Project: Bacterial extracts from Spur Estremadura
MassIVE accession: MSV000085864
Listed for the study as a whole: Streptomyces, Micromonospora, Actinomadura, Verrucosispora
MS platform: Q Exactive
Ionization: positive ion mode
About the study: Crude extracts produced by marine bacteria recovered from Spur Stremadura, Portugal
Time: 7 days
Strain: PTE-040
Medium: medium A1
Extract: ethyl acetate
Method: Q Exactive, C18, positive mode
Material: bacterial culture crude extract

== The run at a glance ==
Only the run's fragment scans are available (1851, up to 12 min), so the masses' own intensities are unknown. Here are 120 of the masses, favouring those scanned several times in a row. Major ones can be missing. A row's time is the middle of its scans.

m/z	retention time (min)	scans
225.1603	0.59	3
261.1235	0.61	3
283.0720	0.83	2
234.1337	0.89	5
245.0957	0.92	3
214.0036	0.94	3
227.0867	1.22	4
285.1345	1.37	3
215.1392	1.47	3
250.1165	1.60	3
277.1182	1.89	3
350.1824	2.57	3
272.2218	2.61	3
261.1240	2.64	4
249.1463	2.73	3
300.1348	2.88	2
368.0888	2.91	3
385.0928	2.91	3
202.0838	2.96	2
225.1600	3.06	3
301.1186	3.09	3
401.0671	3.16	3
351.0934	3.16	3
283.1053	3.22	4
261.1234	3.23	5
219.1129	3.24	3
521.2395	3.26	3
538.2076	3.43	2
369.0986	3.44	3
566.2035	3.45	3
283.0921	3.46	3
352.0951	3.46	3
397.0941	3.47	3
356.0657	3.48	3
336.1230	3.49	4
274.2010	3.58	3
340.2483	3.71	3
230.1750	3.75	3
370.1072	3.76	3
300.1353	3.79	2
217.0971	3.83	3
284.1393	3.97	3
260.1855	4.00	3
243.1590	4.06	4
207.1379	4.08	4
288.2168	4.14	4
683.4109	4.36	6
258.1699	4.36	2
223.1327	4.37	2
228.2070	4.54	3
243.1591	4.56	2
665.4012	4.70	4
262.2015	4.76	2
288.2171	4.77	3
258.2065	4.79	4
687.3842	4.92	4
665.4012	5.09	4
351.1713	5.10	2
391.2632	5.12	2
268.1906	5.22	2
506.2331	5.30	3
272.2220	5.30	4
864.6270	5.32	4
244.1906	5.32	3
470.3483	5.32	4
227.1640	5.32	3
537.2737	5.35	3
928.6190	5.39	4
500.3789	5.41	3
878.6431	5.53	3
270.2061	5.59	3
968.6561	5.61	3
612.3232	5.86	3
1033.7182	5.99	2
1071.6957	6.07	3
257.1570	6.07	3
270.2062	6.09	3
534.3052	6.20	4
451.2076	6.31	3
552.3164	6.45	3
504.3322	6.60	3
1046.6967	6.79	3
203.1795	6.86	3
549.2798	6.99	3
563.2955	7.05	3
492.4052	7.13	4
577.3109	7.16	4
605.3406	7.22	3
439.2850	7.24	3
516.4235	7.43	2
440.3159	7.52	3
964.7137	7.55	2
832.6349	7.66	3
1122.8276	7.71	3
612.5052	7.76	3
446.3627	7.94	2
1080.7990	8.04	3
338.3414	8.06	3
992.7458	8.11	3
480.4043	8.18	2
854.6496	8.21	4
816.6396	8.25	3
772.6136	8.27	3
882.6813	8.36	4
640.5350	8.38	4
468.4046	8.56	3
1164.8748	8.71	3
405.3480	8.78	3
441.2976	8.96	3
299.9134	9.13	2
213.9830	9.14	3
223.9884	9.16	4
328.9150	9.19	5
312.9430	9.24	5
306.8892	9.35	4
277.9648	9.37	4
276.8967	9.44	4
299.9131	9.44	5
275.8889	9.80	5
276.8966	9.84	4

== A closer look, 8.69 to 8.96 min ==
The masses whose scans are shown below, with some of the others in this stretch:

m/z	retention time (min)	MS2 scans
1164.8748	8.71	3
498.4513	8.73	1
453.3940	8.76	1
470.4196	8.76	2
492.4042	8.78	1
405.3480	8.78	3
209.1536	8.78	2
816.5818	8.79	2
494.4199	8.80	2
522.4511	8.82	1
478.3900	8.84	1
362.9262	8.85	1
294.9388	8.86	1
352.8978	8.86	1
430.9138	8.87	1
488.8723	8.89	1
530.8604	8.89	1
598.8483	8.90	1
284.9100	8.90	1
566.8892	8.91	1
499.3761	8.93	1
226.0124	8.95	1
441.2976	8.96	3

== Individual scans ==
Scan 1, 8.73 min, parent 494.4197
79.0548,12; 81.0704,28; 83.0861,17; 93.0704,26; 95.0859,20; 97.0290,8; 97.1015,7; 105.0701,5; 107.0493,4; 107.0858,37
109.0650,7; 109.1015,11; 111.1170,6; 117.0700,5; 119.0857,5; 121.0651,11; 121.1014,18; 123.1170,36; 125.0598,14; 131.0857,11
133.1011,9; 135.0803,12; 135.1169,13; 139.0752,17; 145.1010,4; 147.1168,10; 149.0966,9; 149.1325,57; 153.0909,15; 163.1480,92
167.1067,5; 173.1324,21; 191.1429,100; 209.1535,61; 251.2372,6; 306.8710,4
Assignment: Ion formula C30H56NO4+; adduct and structure open. Class: Fatty Acyls.
Annotated peaks: 251.2372 = C17H31O+ | 209.1535 = C13H21O2+ | 191.1429 = C13H19O+ | 173.1324 = C13H17+ | 167.1067 = C10H15O2+ | 163.1480 = C12H19+ | 153.0909 = C9H13O2+ | 149.1325 = C11H17+ | 149.0966 = C10H13O+ | 147.1168 = C11H15+ | 145.1010 = C11H13+ | 139.0752 = C8H11O2+ | 135.1169 = C10H15+ | 135.0803 = C9H11O+ | 133.1011 = C10H13+ | 131.0857 = C10H11+ | 125.0598 = C7H9O2+ | 123.1170 = C9H15+ | 121.1014 = C9H13+ | 121.0651 = C8H9O+ | 119.0857 = C9H11+ | 117.0700 = C9H9+ | 111.1170 = C8H15+ | 109.1015 = C8H13+ | 109.0650 = C7H9O+ | 107.0858 = C8H11+ | 107.0493 = C7H7O+ | 105.0701 = C8H9+ | 97.1015 = C7H13+ | 97.0290 = C5H5O2+ | 95.0859 = C7H11+ | 93.0704 = C7H9+ | 83.0861 = C6H11+ | 81.0704 = C6H9+ | 79.0548 = C6H7+

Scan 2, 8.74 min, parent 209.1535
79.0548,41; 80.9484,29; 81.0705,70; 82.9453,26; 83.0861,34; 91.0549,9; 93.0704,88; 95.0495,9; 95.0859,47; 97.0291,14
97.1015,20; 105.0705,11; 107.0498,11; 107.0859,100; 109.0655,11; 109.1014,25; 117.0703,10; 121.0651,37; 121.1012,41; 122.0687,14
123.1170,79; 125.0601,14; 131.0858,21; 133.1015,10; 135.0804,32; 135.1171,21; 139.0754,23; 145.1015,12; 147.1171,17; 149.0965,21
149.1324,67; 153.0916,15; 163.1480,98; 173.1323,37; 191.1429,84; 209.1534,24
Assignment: Ion formula C13H21O2+; adduct and structure open. May be an in-source fragment.
Annotated peaks: 209.1534 = precursor | 191.1429 = C13H19O+ (loss of H2O) | 173.1323 = C13H17+ (loss of 2 H2O) | 163.1480 = C12H19+ (loss of CH2O2) | 153.0916 = C9H13O2+ (loss of C4H8) | 149.1324 = C11H17+ (loss of C2H4O2) | 149.0965 = C10H13O+ (loss of C3H8O) | 147.1171 = C11H15+ (loss of C2H6O2) | 145.1015 = C11H13+ | 139.0754 = C8H11O2+ (loss of C5H10) | 135.1171 = C10H15+ (loss of C3H6O2) | 135.0804 = C9H11O+ (loss of C4H10O) | 133.1015 = C10H13+ (loss of C3H8O2) | 131.0858 = C10H11+ | 125.0601 = C7H9O2+ (loss of C6H12) | 123.1170 = C9H15+ (loss of C4H6O2) | 121.1012 = C9H13+ (loss of C4H8O2) | 121.0651 = C8H9O+ (loss of C5H12O) | 109.1014 = C8H13+ | 109.0655 = C7H9O+ | 107.0859 = C8H11+ | 107.0498 = C7H7O+ | 105.0705 = C8H9+ | 97.1015 = C7H13+ | 97.0291 = C5H5O2+ | 95.0859 = C7H11+ | 95.0495 = C6H7O+ | 93.0704 = C7H9+ | 91.0549 = C7H7+ | 83.0861 = C6H11+ | 81.0705 = C6H9+ | 79.0548 = C6H7+

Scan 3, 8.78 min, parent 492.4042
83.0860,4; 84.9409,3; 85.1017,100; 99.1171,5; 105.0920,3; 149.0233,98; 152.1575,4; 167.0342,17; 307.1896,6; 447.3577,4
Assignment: Ion C30H54NO4+, likely [M+NH4]+ of C30H50O4; structure open. Class: Benzene and substituted derivatives.
Annotated peaks: 307.1896 = C18H27O4+ | 167.0342 = C8H7O4+ | 149.0233 = C8H5O3+ | 99.1171 = C7H15+ | 85.1017 = C6H13+
Possible structures for C30H50O4 [M+NH4]+ (probability): Diundecyl phthalate, CCCCCCCCCCCOC(=O)c1ccccc1C(=O)OCCCCCCCCCCC (0.04) | bis(9-methyldecyl) benzene-1,4-dicarboxylate, CC(C)CCCCCCCCOC(=O)c1ccc(C(=O)OCCCCCCCCC(C)C)cc1 (0.03) | CCCCCCCCCCCCOC(=O)c1ccc(C(=O)OCCCCCCCCCC)cc1 (in silico) (0.03) | none of these (0.90)

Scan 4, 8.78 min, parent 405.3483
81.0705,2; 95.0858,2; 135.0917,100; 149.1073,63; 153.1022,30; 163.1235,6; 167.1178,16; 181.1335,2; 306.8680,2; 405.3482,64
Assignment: Ion C25H45N2O2+, likely [M+H]+ of C25H44N2O2; structure open.
Annotated peaks: 405.3482 = precursor | 167.1178 = C9H15N2O+ | 163.1235 = C10H15N2+ | 153.1022 = C8H13N2O+ | 149.1073 = C9H13N2+ | 135.0917 = C8H11N2+
Possible structures for C25H44N2O2 [M+H]+ (probability): CCCCCCCCCCCCCCCCC(=O)OCc1nc(C)c(C)nc1C (in silico) (0.16) | none of these (0.84)

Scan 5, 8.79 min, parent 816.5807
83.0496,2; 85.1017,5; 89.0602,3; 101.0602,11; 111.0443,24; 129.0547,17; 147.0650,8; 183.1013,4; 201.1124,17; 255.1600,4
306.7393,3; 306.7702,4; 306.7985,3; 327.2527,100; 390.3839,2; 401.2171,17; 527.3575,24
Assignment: Ion C44H82NO12+, likely [M+NH4]+ of C44H78O12; structure open.
Annotated peaks: 527.3575 = C29H51O8+ | 401.2171 = C20H33O8+ | 327.2527 = C19H35O4+ | 201.1124 = C10H17O4+ | 183.1013 = C10H15O3+ | 147.0650 = C6H11O4+ | 129.0547 = C6H9O3+ | 111.0443 = C6H7O2+ | 101.0602 = C5H9O2+ | 85.1017 = C6H13+

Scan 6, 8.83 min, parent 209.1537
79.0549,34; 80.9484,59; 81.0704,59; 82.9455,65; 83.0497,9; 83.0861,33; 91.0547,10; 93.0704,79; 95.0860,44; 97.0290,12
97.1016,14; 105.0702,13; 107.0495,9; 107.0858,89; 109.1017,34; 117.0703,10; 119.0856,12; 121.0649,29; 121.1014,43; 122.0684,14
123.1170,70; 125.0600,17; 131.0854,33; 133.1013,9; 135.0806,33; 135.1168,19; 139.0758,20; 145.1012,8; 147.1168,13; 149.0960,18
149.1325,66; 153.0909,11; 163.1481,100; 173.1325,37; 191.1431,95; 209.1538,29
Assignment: Ion formula C13H21O2+; adduct and structure open.
Annotated peaks: 209.1538 = precursor | 191.1431 = C13H19O+ (loss of H2O) | 173.1325 = C13H17+ (loss of 2 H2O) | 163.1481 = C12H19+ (loss of CH2O2) | 153.0909 = C9H13O2+ (loss of C4H8) | 149.1325 = C11H17+ (loss of C2H4O2) | 149.0960 = C10H13O+ (loss of C3H8O) | 147.1168 = C11H15+ (loss of C2H6O2) | 145.1012 = C11H13+ | 139.0758 = C8H11O2+ (loss of C5H10) | 135.1168 = C10H15+ (loss of C3H6O2) | 135.0806 = C9H11O+ (loss of C4H10O) | 133.1013 = C10H13+ (loss of C3H8O2) | 131.0854 = C10H11+ | 125.0600 = C7H9O2+ (loss of C6H12) | 123.1170 = C9H15+ (loss of C4H6O2) | 121.1014 = C9H13+ (loss of C4H8O2) | 121.0649 = C8H9O+ (loss of C5H12O) | 119.0856 = C9H11+ (loss of C4H10O2) | 109.1017 = C8H13+ | 107.0858 = C8H11+ | 107.0495 = C7H7O+ | 105.0702 = C8H9+ | 97.1016 = C7H13+ | 97.0290 = C5H5O2+ | 95.0860 = C7H11+ | 93.0704 = C7H9+ | 91.0547 = C7H7+ | 83.0861 = C6H11+ | 83.0497 = C5H7O+ | 81.0704 = C6H9+ | 79.0549 = C6H7+

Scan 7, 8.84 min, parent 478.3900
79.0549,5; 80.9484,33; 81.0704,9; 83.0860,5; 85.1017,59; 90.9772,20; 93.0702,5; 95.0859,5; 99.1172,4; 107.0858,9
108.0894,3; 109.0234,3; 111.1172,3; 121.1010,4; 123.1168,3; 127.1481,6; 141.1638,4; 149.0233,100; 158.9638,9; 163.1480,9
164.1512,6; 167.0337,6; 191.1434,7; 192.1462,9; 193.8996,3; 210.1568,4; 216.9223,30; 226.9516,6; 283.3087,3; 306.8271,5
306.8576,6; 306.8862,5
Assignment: Ion C29H52NO4+, likely [M+NH4]+ of C29H48O4; structure open.
Annotated peaks: 191.1434 = C13H19O+ | 167.0337 = C8H7O4+ | 163.1480 = C12H19+ | 149.0233 = C8H5O3+ | 127.1481 = C9H19+ | 107.0858 = C8H11+ | 95.0859 = C7H11+ | 93.0702 = C7H9+ | 85.1017 = C6H13+ | 83.0860 = C6H11+ | 81.0704 = C6H9+ | 79.0549 = C6H7+

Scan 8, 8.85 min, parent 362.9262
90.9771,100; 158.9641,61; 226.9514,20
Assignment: Likely salt cluster ion.

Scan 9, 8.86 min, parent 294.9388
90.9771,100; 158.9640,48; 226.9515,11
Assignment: Likely salt cluster ion.

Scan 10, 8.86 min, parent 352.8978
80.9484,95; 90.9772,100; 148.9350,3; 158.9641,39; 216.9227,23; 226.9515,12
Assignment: Likely inorganic or metal-containing ion.

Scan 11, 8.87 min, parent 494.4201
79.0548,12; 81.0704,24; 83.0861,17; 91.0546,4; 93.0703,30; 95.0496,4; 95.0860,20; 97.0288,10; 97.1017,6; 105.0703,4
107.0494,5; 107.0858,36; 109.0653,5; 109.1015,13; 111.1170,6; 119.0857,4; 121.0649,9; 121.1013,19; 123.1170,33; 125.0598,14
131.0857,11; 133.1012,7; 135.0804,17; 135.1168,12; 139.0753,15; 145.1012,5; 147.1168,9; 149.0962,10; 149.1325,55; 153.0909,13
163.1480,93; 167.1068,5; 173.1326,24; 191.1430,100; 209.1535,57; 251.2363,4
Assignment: Ion formula C30H56NO4+; adduct and structure open. Class: Fatty Acyls.
Annotated peaks: 209.1535 = C13H21O2+ | 191.1430 = C13H19O+ | 173.1326 = C13H17+ | 167.1068 = C10H15O2+ | 163.1480 = C12H19+ | 153.0909 = C9H13O2+ | 149.1325 = C11H17+ | 149.0962 = C10H13O+ | 147.1168 = C11H15+ | 145.1012 = C11H13+ | 139.0753 = C8H11O2+ | 135.1168 = C10H15+ | 135.0804 = C9H11O+ | 133.1012 = C10H13+ | 131.0857 = C10H11+ | 125.0598 = C7H9O2+ | 123.1170 = C9H15+ | 121.1013 = C9H13+ | 121.0649 = C8H9O+ | 119.0857 = C9H11+ | 111.1170 = C8H15+ | 109.1015 = C8H13+ | 109.0653 = C7H9O+ | 107.0858 = C8H11+ | 107.0494 = C7H7O+ | 105.0703 = C8H9+ | 97.1017 = C7H13+ | 97.0288 = C5H5O2+ | 95.0860 = C7H11+ | 93.0703 = C7H9+ | 83.0861 = C6H11+ | 81.0704 = C6H9+ | 79.0548 = C6H7+

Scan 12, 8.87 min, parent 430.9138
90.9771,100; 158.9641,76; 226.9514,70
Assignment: Likely salt cluster ion.

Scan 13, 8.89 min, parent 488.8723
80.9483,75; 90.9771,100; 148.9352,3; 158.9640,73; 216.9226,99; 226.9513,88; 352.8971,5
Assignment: Likely inorganic or metal-containing ion.

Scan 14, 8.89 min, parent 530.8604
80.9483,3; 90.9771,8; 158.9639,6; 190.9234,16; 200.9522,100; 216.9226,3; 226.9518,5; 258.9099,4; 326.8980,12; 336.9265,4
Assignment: Likely inorganic or metal-containing ion.

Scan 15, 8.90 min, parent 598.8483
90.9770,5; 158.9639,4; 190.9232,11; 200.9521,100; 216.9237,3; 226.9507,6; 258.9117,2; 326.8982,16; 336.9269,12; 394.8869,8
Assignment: Likely inorganic or metal-containing ion.

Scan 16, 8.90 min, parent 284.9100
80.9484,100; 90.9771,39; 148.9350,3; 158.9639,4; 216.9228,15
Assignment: Likely inorganic or metal-containing ion.

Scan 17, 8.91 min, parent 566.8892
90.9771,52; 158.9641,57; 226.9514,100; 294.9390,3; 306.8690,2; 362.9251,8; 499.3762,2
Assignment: Likely salt cluster ion.

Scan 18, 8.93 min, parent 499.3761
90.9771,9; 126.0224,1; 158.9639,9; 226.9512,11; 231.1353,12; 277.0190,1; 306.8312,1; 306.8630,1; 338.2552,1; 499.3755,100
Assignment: Ion formula C30H52NaO4+; adduct and structure open. Another ion of the same compound would help confirm this.

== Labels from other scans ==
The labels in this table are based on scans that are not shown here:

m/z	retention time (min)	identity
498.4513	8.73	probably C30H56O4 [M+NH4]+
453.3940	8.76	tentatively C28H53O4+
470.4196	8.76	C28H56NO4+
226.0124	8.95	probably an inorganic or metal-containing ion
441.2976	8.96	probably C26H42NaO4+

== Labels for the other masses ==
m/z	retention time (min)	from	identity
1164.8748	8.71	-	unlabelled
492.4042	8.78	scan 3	probably C30H50O4 [M+NH4]+
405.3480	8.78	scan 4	probably C25H44N2O2 [M+H]+
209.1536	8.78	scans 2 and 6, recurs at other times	C13H21O2+ (perhaps background, or a peak's tail)
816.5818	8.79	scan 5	probably C44H78O12 [M+NH4]+
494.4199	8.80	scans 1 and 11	C30H56NO4+
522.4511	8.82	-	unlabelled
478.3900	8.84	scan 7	probably C29H48O4 [M+NH4]+
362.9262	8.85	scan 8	probably a salt cluster ion
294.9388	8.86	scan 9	probably a salt cluster ion
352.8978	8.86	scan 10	probably an inorganic or metal-containing ion
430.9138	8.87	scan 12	probably a salt cluster ion
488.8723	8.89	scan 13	probably an inorganic or metal-containing ion
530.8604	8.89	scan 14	probably an inorganic or metal-containing ion
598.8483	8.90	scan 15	probably an inorganic or metal-containing ion
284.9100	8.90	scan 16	probably an inorganic or metal-containing ion
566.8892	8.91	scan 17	probably a salt cluster ion
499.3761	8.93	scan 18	probably C30H52NaO4+